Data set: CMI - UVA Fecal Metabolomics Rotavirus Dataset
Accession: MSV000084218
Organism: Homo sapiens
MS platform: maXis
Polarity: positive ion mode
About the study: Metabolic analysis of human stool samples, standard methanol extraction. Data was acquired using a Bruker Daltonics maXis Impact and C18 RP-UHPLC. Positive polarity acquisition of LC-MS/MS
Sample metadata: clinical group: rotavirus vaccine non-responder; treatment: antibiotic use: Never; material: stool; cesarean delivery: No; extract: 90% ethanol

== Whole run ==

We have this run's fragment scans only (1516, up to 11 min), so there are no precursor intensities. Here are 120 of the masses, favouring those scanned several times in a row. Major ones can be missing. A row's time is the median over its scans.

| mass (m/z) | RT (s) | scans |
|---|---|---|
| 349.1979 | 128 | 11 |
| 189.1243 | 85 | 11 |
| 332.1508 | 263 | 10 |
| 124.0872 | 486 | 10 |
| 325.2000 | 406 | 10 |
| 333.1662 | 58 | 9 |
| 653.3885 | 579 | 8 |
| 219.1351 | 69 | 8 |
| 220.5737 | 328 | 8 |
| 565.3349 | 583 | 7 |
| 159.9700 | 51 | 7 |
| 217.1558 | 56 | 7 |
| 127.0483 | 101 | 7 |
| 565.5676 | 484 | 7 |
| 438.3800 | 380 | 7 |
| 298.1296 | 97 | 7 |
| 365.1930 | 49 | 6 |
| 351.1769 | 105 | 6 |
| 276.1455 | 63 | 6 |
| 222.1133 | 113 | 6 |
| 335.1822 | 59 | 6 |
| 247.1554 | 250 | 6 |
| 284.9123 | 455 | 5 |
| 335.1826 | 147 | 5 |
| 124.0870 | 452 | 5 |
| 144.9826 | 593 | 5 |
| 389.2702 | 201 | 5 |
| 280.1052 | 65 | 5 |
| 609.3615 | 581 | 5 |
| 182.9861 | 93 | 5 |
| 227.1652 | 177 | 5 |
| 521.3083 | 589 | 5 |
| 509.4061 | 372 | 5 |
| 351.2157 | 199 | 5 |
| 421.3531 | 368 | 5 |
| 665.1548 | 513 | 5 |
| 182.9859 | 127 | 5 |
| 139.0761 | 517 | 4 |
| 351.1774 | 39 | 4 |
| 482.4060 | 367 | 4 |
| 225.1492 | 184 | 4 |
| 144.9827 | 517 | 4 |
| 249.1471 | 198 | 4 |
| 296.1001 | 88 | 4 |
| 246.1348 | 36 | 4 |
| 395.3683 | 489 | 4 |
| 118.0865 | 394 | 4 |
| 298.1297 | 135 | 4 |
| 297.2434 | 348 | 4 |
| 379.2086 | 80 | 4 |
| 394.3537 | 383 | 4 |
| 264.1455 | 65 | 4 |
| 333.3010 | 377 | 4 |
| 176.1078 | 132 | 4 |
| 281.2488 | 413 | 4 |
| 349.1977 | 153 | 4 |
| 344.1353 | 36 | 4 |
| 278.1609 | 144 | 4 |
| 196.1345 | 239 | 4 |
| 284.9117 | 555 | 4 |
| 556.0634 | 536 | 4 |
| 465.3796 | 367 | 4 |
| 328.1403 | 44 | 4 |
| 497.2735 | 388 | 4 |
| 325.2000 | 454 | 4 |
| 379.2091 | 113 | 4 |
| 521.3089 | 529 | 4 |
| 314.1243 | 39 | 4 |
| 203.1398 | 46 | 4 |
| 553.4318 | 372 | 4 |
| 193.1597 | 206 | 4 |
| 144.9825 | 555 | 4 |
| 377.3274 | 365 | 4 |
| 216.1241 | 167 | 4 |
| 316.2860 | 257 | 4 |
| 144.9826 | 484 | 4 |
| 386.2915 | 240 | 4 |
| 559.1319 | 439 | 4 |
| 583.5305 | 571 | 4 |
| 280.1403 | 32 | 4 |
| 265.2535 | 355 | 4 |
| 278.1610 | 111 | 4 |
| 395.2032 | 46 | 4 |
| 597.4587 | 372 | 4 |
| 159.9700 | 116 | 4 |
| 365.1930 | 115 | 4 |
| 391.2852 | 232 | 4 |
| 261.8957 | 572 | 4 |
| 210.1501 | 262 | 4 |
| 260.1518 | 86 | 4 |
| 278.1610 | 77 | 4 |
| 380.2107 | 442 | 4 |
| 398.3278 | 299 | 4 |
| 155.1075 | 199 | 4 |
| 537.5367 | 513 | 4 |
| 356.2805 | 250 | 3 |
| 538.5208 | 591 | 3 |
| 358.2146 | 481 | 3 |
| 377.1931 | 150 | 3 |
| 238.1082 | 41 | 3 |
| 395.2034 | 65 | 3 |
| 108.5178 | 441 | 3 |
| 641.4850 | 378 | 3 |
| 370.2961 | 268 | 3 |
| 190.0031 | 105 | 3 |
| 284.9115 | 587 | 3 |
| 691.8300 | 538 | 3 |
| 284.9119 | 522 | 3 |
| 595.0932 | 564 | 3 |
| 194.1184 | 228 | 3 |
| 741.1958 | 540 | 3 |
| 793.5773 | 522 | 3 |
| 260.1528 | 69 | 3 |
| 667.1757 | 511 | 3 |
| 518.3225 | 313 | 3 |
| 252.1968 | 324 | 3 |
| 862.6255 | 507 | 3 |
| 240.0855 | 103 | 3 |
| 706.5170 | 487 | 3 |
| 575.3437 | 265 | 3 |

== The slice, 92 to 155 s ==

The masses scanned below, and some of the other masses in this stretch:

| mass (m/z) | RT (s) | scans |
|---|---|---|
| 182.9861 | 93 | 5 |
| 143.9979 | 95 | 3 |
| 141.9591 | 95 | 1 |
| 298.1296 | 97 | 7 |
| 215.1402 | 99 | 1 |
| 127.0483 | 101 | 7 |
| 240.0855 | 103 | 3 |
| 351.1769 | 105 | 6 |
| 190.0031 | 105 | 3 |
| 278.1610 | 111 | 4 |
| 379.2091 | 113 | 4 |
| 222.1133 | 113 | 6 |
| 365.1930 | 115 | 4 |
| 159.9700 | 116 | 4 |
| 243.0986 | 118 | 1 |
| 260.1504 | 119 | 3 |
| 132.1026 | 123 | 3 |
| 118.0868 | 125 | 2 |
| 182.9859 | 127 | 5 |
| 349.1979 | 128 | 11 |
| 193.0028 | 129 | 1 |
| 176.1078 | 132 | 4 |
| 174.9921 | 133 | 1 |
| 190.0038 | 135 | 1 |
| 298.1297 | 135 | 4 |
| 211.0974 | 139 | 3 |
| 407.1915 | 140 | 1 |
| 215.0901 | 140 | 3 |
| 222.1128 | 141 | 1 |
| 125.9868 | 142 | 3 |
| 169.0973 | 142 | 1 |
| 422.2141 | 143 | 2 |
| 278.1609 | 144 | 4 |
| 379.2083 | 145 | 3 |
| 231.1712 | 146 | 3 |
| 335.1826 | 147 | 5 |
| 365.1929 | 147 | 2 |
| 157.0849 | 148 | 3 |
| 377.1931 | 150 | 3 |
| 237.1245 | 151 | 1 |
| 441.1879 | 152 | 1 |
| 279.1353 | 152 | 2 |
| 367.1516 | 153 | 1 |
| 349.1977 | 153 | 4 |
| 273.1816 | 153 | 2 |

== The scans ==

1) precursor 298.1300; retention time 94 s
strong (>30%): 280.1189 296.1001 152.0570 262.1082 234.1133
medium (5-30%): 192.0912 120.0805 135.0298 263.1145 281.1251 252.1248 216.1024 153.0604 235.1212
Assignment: Ion C14H20NO6+, likely [M+H]+ of C14H19NO6; structure open. Estimated probability 0.96. Class: Carboxylic acids and derivatives.
Ranked candidates for C14H19NO6 [M+H]+: O=C(O)C(Cc1ccccc1)NCC1(O)OCC(O)C1O, p=22%; O=C(O)C(Cc1ccccc1)NCC(=O)C(O)C(O)CO, p=10%; something else, p=68%
Annotated peaks: 120.0805 C8H10N+; 135.0298 C4H7O5+; 216.1024 C13H14NO2+; 234.1133 C13H16NO3+ loss of CH2O2 + H2O; 252.1248 C13H18NO4+ loss of CH2O2; 262.1082 C14H16NO4+ loss of 2 H2O; 280.1189 C14H18NO5+ loss of H2O

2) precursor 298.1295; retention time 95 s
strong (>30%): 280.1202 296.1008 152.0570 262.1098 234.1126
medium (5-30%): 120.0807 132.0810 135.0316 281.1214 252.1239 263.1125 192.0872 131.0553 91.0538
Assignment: Ion C14H20NO6+, likely [M+H]+ of C14H19NO6; structure open. Estimated probability 0.97. Class: Carboxylic acids and derivatives.
Ranked candidates for C14H19NO6 [M+H]+: O=C(O)C(Cc1ccccc1)NCC1(O)OCC(O)C1O, p=22%; O=C(O)C(Cc1ccccc1)NCC(=O)C(O)C(O)CO, p=10%; something else, p=68%
Annotated peaks: 91.0538 C7H7+; 120.0807 C8H10N+; 132.0810 C9H10N+; 135.0316 C7H5NO2+•; 152.0570 C4H10NO5+; 192.0872 C7H14NO5+; 234.1126 C13H16NO3+ loss of CH2O2 + H2O; 252.1239 C13H18NO4+ loss of CH2O2; 262.1098 C14H16NO4+ loss of 2 H2O; 280.1202 C14H18NO5+ loss of H2O

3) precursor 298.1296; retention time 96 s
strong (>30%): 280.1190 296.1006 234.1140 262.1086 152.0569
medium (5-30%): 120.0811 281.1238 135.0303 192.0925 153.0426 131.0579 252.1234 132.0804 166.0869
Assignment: Ion C14H20NO6+, likely [M+H]+ of C14H19NO6; structure open. Estimated probability 0.97. Class: Carboxylic acids and derivatives.
Ranked candidates for C14H19NO6 [M+H]+: O=C(O)C(Cc1ccccc1)NCC1(O)OCC(O)C1O, p=22%; O=C(O)C(Cc1ccccc1)NCC(=O)C(O)C(O)CO, p=10%; something else, p=68%
Annotated peaks: 120.0811 C8H10N+; 132.0804 C9H10N+; 135.0303 C4H7O5+; 152.0569 C4H10NO5+; 153.0426 C7H7NO3+•; 166.0869 C9H12NO2+; 234.1140 C13H16NO3+ loss of CH2O2 + H2O; 252.1234 C13H18NO4+ loss of CH2O2; 262.1086 C14H16NO4+ loss of 2 H2O; 280.1190 C14H18NO5+ loss of H2O

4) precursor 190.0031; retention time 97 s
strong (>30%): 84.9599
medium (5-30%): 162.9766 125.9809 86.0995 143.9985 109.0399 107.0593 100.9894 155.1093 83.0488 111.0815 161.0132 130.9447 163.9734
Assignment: Reads as inorganic or metal-containing ion. This scan alone may not settle the call. Estimated probability 0.77.

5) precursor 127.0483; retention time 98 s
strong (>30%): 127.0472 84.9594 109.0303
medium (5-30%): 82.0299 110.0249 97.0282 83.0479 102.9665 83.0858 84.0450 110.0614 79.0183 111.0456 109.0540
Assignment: No annotation.

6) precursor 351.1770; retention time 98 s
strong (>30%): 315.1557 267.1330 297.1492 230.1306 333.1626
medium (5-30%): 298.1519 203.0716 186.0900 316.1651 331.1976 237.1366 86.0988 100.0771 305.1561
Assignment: Tentative composition C14H27N2O8+. This scan alone may not settle the call.

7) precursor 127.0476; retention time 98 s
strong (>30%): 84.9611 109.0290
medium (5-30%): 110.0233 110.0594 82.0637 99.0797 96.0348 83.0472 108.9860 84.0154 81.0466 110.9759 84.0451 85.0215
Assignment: Unassigned.

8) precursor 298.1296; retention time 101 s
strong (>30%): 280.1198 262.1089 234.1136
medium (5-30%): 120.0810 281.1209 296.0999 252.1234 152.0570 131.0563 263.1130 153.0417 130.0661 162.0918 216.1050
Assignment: Ion C14H20NO6+, likely [M+H]+ of C14H19NO6; structure open. Estimated probability 0.95. Class: Carboxylic acids and derivatives.
Ranked candidates for C14H19NO6 [M+H]+: O=C(O)C(Cc1ccccc1)NCC1(O)OCC(O)C1O, p=24%; O=C(O)C(Cc1ccccc1)NCC(=O)C(O)C(O)CO, p=19%; something else, p=57%
Annotated peaks: 120.0810 C8H10N+; 130.0661 C9H8N+; 152.0570 C4H10NO5+; 162.0918 C10H12NO+; 234.1136 C13H16NO3+ loss of CH2O2 + H2O; 252.1234 C13H18NO4+ loss of CH2O2; 262.1089 C14H16NO4+ loss of 2 H2O; 280.1198 C14H18NO5+ loss of H2O

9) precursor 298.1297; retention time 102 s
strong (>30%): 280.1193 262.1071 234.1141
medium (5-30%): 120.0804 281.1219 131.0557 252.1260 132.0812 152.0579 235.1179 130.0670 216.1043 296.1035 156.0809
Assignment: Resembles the [M+H]+ spectrum of a known compound (O=CC(NC(Cc1ccccc1)C(=O)O)C(O)C(O)C(O)CO, m/z 328.1391); the precursor differs by -CH2O. 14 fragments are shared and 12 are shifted. That gives C14H19NO6 ([M+H]+). The link is tentative.
Annotated peaks: 120.0804 C8H10N+; 132.0812 C9H10N+; 156.0809 C11H10N+; 234.1141 C13H16NO3+ loss of CH2O2 + H2O; 262.1071 C14H16NO4+ loss of 2 H2O; 280.1193 C14H18NO5+ loss of H2O

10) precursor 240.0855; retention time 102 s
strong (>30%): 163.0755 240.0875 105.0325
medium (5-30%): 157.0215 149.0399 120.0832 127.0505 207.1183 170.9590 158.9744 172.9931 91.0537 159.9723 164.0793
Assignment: Low-mass fragments fit 91.0537 C7H7+.

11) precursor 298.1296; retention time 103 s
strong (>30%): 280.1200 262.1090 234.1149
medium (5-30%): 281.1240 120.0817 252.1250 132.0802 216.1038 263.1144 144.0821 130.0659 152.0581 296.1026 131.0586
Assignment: Ion C14H20NO6+, likely [M+H]+ of C14H19NO6; structure open. Estimated probability 0.95. Class: Carboxylic acids and derivatives.
Ranked candidates for C14H19NO6 [M+H]+: O=C(O)C(Cc1ccccc1)NCC1(O)OCC(O)C1O, p=24%; O=C(O)C(Cc1ccccc1)NCC(=O)C(O)C(O)CO, p=19%; something else, p=57%
Annotated peaks: 120.0817 C8H10N+; 130.0659 C9H8N+; 144.0821 C10H10N+; 216.1038 C13H14NO2+; 252.1250 C13H18NO4+ loss of CH2O2; 262.1090 C14H16NO4+ loss of 2 H2O; 280.1200 C14H18NO5+ loss of H2O

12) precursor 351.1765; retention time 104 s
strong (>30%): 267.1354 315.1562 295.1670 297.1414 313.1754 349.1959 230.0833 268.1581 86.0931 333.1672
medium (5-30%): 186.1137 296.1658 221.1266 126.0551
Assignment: Mass differences fit H2O to 333.1672, 2 H2O to 315.1562.

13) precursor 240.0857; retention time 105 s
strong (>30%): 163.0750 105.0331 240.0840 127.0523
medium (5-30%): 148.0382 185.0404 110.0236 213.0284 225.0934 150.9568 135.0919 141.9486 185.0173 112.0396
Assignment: Low-mass fragments fit 135.0919 C8H11N2+, 112.0396 C5H6NO2+, 110.0236 C5H4NO2+.

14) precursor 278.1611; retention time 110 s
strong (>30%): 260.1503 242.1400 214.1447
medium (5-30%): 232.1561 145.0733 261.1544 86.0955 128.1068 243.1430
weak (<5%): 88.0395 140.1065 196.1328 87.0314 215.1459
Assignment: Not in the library, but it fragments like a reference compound (CC(C)CC(NC(C=O)C(O)C(O)C(O)CO)C(=O)O) offset by -15.9949 = -O. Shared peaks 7, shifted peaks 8. Ion C12H24NO6+, neutral C12H23NO6. The formula is firmer than the structure.
Annotated peaks: 128.1068 C7H14NO+; 214.1447 C11H20NO3+ loss of CH2O2 + H2O; 232.1561 C11H22NO4+ loss of CH2O2; 242.1400 C12H20NO4+ loss of 2 H2O; 260.1503 C12H22NO5+ loss of H2O

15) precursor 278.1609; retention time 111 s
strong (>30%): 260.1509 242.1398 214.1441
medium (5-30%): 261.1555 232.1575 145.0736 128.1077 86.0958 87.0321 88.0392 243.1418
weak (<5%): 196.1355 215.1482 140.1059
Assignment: Ion C12H24NO6+, likely [M+H]+ of C12H23NO6; structure open. Estimated probability 0.99.
Annotated peaks: 86.0958 C5H12N+; 88.0392 C3H6NO2+; 128.1077 C7H14NO+; 214.1441 C11H20NO3+ loss of CH2O2 + H2O; 242.1398 C12H20NO4+ loss of 2 H2O; 260.1509 C12H22NO5+ loss of H2O

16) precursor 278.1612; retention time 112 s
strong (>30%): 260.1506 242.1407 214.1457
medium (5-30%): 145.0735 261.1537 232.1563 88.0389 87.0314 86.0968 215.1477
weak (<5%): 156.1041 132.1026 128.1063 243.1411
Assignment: Ion C12H24NO6+, likely [M+H]+ of C12H23NO6; structure open. Estimated probability 0.99.
Annotated peaks: 86.0968 C5H12N+; 88.0389 C3H6NO2+; 132.1026 C6H14NO2+; 214.1457 C11H20NO3+ loss of CH2O2 + H2O; 232.1563 C11H22NO4+ loss of CH2O2; 242.1407 C12H20NO4+ loss of 2 H2O; 260.1506 C12H22NO5+ loss of H2O

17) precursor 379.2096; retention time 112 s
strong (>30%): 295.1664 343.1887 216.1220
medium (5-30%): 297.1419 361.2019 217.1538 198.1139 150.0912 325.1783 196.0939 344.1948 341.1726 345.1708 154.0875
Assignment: Ion C16H31N2O8+, likely [M+H]+ of C16H30N2O8; structure open. Estimated probability 0.92. Class: Carboxylic acids and derivatives.
Ranked candidates for C16H30N2O8 [M+H]+: CC(C)C(NC(=O)C(NCC(=O)C(O)C(O)C(O)CO)C(C)C)C(=O)O (in silico), p=15%; CC(C)C(NC(=O)C(NCC1(O)OCC(O)C(O)C1O)C(C)C)C(=O)O (in silico), p=4%; something else, p=81%
Annotated peaks: 150.0912 C9H12NO+; 154.0875 C8H12NO2+; 198.1139 C10H16NO3+; 295.1664 C15H23N2O4+; 325.1783 C16H25N2O5+ loss of 3 H2O; 343.1887 C16H27N2O6+ loss of 2 H2O

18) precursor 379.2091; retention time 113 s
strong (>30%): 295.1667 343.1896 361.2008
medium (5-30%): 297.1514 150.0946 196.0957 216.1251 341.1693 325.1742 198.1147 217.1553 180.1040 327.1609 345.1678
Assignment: Ion C16H31N2O8+, likely [M+H]+ of C16H30N2O8; structure open. Estimated probability 0.94. Class: Carboxylic acids and derivatives.
Ranked candidates for C16H30N2O8 [M+H]+: CC(C)C(NC(=O)C(NCC(=O)C(O)C(O)C(O)CO)C(C)C)C(=O)O (in silico), p=15%; CC(C)C(NC(=O)C(NCC1(O)OCC(O)C(O)C1O)C(C)C)C(=O)O (in silico), p=4%; something else, p=81%
Annotated peaks: 216.1251 C10H18NO4+; 217.1553 C10H21N2O3+; 295.1667 C15H23N2O4+; 343.1896 C16H27N2O6+ loss of 2 H2O; 345.1678 C15H25N2O7+

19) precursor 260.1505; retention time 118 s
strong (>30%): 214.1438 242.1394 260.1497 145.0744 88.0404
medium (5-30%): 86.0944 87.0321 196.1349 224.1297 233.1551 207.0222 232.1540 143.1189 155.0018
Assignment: Ion formula C12H22NO5+; adduct and structure open. Estimated probability 0.98. Class: Carboxylic acids and derivatives.
Annotated peaks: 88.0404 C3H6NO2+; 196.1349 C11H18NO2+ loss of CH2O2 + H2O; 214.1438 C11H20NO3+ loss of CH2O2; 224.1297 C12H18NO3+ loss of 2 H2O; 242.1394 C12H20NO4+ loss of H2O; 260.1497 C12H22NO5+ (precursor)

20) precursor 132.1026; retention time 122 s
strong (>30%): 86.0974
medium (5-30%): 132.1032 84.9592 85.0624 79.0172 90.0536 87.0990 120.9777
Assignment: Ion C6H14NO2+, likely [M+H]+ of C6H13NO2; structure open. Estimated probability 0.97. Class: Carboxylic acids and derivatives.
Ranked candidates for C6H13NO2 [M+H]+: Leucine, CC(C)CC(N)C(=O)O, p=30%; Isoleucine, CCC(C)C(N)C(=O)O, p=6%; something else, p=64%
Annotated peaks: 86.0974 C5H12N+ loss of CH2O2; 132.1032 C6H14NO2+ (precursor)

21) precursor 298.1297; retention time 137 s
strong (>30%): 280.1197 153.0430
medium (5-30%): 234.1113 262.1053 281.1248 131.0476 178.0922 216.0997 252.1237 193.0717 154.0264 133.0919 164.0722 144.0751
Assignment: Ion formula C14H20NO6+; adduct and structure open. Estimated probability 0.91.
Annotated peaks: 153.0430 C7H7NO3+•; 154.0264 C7H6O4+•; 164.0722 C9H10NO2+; 193.0717 C7H13O6+; 252.1237 C13H18NO4+ loss of CH2O2; 280.1197 C14H18NO5+ loss of H2O

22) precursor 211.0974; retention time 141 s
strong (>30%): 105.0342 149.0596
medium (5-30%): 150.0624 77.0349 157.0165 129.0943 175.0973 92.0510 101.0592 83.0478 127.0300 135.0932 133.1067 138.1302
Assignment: Ion C11H15O4+, likely [M+H]+ of C11H14O4; structure open. Estimated probability 0.95. Class: Benzene and substituted derivatives.
Ranked candidates for C11H14O4 [M+H]+: 2-(2-Hydroxyethoxy)ethyl benzoate, O=C(OCCOCCO)c1ccccc1, p=38%; 2-(methoxymethoxy)ethyl benzoate, COCOCCOC(=O)c1ccccc1, p=18%; something else, p=44%
Annotated peaks: 101.0592 C5H9O2+; 105.0342 C7H5O+; 149.0596 C9H9O2+ loss of C2H6O2

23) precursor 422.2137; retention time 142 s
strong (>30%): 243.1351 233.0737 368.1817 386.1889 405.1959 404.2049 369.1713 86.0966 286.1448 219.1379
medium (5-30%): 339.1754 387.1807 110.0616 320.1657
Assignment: Mass differences fit H2O to 404.2049, 3 H2O to 368.1817. Low-mass fragments fit 86.0966 C5H12N+. Often a marker: 86.0966 (leucine or isoleucine immonium); isomers are possible.

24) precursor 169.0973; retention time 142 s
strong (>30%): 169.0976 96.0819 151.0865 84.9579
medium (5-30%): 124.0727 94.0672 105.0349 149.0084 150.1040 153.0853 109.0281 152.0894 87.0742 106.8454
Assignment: Ion C8H13N2O2+, likely [M+H]+ of C8H12N2O2; structure open.

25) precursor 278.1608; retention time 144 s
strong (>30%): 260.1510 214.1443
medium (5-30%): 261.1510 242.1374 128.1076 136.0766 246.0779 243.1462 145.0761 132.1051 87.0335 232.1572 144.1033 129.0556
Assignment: Ion C12H24NO6+, likely [M+H]+ of C12H23NO6; structure open. Estimated probability 0.93.
Annotated peaks: 128.1076 C7H14NO+; 129.0556 C6H9O3+; 136.0766 C8H10NO+; 144.1033 C7H14NO2+; 214.1443 C11H20NO3+ loss of CH2O2 + H2O; 260.1510 C12H22NO5+ loss of H2O

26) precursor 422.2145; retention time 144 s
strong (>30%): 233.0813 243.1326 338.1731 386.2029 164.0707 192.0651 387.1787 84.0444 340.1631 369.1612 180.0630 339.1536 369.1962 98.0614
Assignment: Mass differences fit H2O + NH3 to 387.1787. Low-mass fragments fit 84.0444 C4H6NO+. Often a marker: 84.0444 (glutamate or glutamine fragment); isomers are possible.

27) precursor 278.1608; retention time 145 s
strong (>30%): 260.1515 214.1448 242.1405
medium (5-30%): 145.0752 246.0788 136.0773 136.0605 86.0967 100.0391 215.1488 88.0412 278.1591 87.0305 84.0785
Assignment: Ion C12H24NO6+, likely [M+H]+ of C12H23NO6; structure open. This scan alone may not settle the call. Estimated probability 0.92.
Annotated peaks: 86.0967 C5H12N+; 100.0391 C4H6NO2+; 136.0605 C4H10NO4+; 136.0773 C8H10NO+; 214.1448 C11H20NO3+ loss of CH2O2 + H2O; 242.1405 C12H20NO4+ loss of 2 H2O; 260.1515 C12H22NO5+ loss of H2O; 278.1591 C12H24NO6+ (precursor)

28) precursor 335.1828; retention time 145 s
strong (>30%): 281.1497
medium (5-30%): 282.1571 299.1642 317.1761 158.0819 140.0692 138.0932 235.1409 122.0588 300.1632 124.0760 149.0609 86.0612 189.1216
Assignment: Tentative composition C14H27N2O7+. This scan alone may not settle the call. Estimated probability 0.67.
Annotated peaks: 86.0612 C4H8NO+; 124.0760 C7H10NO+; 149.0609 C9H9O2+; 158.0819 C7H12NO3+; 281.1497 C14H21N2O4+ loss of 3 H2O; 282.1571 C11H24NO7+ loss of C3H3N

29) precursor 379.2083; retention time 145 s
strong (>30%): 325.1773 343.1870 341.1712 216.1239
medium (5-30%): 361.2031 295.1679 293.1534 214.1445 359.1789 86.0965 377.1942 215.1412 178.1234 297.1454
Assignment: Mass differences fit 2 H2O to 343.1870, 3 H2O to 325.1773. Low-mass fragments fit 86.0965 C5H12N+. Often a marker: 86.0965 (leucine or isoleucine immonium); isomers are possible. Ranked ion formulas (unconfirmed): C16H31N2O8+, score 0.28.

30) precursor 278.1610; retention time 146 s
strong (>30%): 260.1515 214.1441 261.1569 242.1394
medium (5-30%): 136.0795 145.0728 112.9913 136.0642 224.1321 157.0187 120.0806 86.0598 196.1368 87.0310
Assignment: Ion C12H24NO6+, likely [M+H]+ of C12H23NO6; structure open. This scan alone may not settle the call. Estimated probability 0.92.
Annotated peaks: 86.0598 C4H8NO+; 120.0806 C8H10N+; 214.1441 C11H20NO3+ loss of CH2O2 + H2O; 242.1394 C12H20NO4+ loss of 2 H2O; 260.1515 C12H22NO5+ loss of H2O

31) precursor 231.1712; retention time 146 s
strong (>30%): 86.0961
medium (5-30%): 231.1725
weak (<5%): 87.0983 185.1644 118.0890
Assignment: [M+H]+ of C11H22N2O3; probably ValylIsoleucine, CCC(C)C(NC(=O)C(N)C(C)C)C(=O)O or a near isomer. Estimated probability 0.72. Class: Carboxylic acids and derivatives. This scan alone may not settle the call.
Annotated peaks: 86.0961 C5H12N+; 231.1725 C11H23N2O3+ (precursor)

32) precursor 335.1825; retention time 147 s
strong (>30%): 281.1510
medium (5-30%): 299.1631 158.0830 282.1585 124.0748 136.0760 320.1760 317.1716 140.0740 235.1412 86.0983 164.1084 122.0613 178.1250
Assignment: Tentative composition C14H27N2O7+. Estimated probability 0.51.
Annotated peaks: 122.0613 C7H8NO+; 136.0760 C8H10NO+; 164.1084 C10H14NO+; 281.1510 C14H21N2O4+ loss of 3 H2O; 282.1585 C14H22N2O4+•; 299.1631 C14H23N2O5+ loss of 2 H2O; 317.1716 C14H25N2O6+ loss of H2O

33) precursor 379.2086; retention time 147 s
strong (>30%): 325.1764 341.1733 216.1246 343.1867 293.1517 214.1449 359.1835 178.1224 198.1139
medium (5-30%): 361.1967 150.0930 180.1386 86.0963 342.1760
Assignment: Mass differences fit 2 H2O to 343.1867, 3 H2O to 325.1764. Ranked ion formulas (unconfirmed): C16H31N2O8+, score 0.88. The first would be C16H30N2O8 as [M+H]+. If C16H31N2O8+: fragment formulas: 361.1967 C16H29N2O7+, 343.1867 C16H27N2O6+, 325.1764 C16H25N2O5+, 293.1517 C15H21N2O4+, 216.1246 C10H18NO4+, 214.1449 C11H20NO3+, 198.1139 C10H16NO3+, 180.1386 C11H18NO+, 178.1224 C11H16NO+, 86.0963 C5H12N+.

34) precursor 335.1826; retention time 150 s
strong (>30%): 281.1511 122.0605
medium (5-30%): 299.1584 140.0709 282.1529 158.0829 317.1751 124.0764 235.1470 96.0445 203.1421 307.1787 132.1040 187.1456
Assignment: Tentative composition C14H27N2O7+. This scan alone may not settle the call. Estimated probability 0.71.
Annotated peaks: 96.0445 C5H6NO+; 122.0605 C7H8NO+; 124.0764 C7H10NO+; 140.0709 C7H10NO2+; 187.1456 C9H19N2O2+; 281.1511 C14H21N2O4+ loss of 3 H2O

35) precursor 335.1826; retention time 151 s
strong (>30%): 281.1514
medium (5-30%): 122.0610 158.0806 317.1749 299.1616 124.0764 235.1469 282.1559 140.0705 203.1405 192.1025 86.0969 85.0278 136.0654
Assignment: Tentative composition C14H27N2O7+. Estimated probability 0.72.
Annotated peaks: 85.0278 C4H5O2+; 86.0969 C5H12N+; 122.0610 C7H8NO+; 124.0764 C7H10NO+; 140.0705 C7H10NO2+; 192.1025 C11H14NO2+; 203.1405 C9H19N2O3+; 281.1514 C14H21N2O4+ loss of 3 H2O; 299.1616 C14H23N2O5+ loss of 2 H2O

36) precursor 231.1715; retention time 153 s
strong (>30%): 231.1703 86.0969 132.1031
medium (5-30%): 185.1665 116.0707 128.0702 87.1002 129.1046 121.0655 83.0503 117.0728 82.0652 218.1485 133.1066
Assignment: Ion C11H23N2O3+, likely [M+H]+ of C11H22N2O3; structure open. Estimated probability 0.94. Class: Carboxylic acids and derivatives.
Ranked candidates for C11H22N2O3 [M+H]+: Valylleucine, CC(C)CC(NC(=O)C(N)C(C)C)C(=O)O, p=7%; ValylIsoleucine, CCC(C)C(NC(=O)C(N)C(C)C)C(=O)O, p=7%; Leucylvaline, CC(C)CC(N)C(=O)NC(C(=O)O)C(C)C, p=5%; CCCCNCC(=O)NC(C(=O)O)C(C)C, p=3%; 2-(5-aminopentanoylamino)-4-methylpentanoic acid, CC(C)CC(NC(=O)CCCCN)C(=O)O, p=3%; something else, p=75%
Annotated peaks: 82.0652 C5H8N+; 83.0503 C5H7O+; 86.0969 C5H12N+; 116.0707 C5H10NO2+; 121.0655 C8H9O+; 128.0702 C6H10NO2+; 132.1031 C6H14NO2+ loss of C5H9NO; 185.1665 C10H21N2O+ loss of CH2O2; 231.1703 C11H23N2O3+ (precursor)

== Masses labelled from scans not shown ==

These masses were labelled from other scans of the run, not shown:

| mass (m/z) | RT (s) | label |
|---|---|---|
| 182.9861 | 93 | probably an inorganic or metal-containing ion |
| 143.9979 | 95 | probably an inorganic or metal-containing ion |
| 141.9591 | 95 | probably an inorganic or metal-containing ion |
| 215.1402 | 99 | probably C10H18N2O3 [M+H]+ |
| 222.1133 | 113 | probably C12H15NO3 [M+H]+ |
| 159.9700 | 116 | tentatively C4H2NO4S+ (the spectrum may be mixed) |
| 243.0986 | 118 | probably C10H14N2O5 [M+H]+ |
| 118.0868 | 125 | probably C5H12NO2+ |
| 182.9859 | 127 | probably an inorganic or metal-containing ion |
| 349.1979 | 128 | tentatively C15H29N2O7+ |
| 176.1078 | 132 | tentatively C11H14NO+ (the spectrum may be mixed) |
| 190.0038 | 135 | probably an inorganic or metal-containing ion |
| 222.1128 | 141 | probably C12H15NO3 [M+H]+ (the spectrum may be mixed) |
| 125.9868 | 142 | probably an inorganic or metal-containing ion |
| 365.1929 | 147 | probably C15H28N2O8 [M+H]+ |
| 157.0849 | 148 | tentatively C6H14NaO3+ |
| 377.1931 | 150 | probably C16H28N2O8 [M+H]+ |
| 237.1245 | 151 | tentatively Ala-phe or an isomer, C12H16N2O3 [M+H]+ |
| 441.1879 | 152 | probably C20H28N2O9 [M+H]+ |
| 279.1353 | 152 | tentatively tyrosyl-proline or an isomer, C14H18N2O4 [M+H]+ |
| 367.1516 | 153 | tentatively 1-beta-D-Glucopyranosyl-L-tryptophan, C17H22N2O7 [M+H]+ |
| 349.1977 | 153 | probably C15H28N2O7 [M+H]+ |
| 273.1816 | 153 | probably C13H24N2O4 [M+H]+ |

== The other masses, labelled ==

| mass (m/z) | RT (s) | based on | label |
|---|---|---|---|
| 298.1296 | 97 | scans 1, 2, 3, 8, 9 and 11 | probably C14H19NO6 [M+H]+ |
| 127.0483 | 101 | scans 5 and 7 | unknown |
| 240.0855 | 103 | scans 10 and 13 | unknown |
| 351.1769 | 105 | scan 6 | tentatively C14H27N2O8+ |
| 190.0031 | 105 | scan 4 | probably an inorganic or metal-containing ion |
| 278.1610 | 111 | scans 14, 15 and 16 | probably C12H23NO6 [M+H]+ |
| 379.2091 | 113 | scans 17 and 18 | probably C16H30N2O8 [M+H]+ |
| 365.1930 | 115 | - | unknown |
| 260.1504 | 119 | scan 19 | C12H22NO5+ |
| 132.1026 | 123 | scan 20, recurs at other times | probably C6H13NO2 [M+H]+ (perhaps background, or a peak's tail) |
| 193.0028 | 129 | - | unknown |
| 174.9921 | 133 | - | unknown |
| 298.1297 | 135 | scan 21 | C14H20NO6+ |
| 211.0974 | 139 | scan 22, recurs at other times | probably C11H14O4 [M+H]+ (perhaps background, or a peak's tail) |
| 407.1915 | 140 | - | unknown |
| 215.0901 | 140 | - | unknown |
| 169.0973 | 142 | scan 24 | probably C8H12N2O2 [M+H]+ |
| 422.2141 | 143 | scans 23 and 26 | unknown |
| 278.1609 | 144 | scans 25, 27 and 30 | probably C12H23NO6 [M+H]+ |
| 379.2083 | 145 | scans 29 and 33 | unknown |
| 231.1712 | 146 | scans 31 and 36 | likely ValylIsoleucine or an isomer, C11H22N2O3 [M+H]+ |
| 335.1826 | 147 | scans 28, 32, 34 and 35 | tentatively C14H27N2O7+ |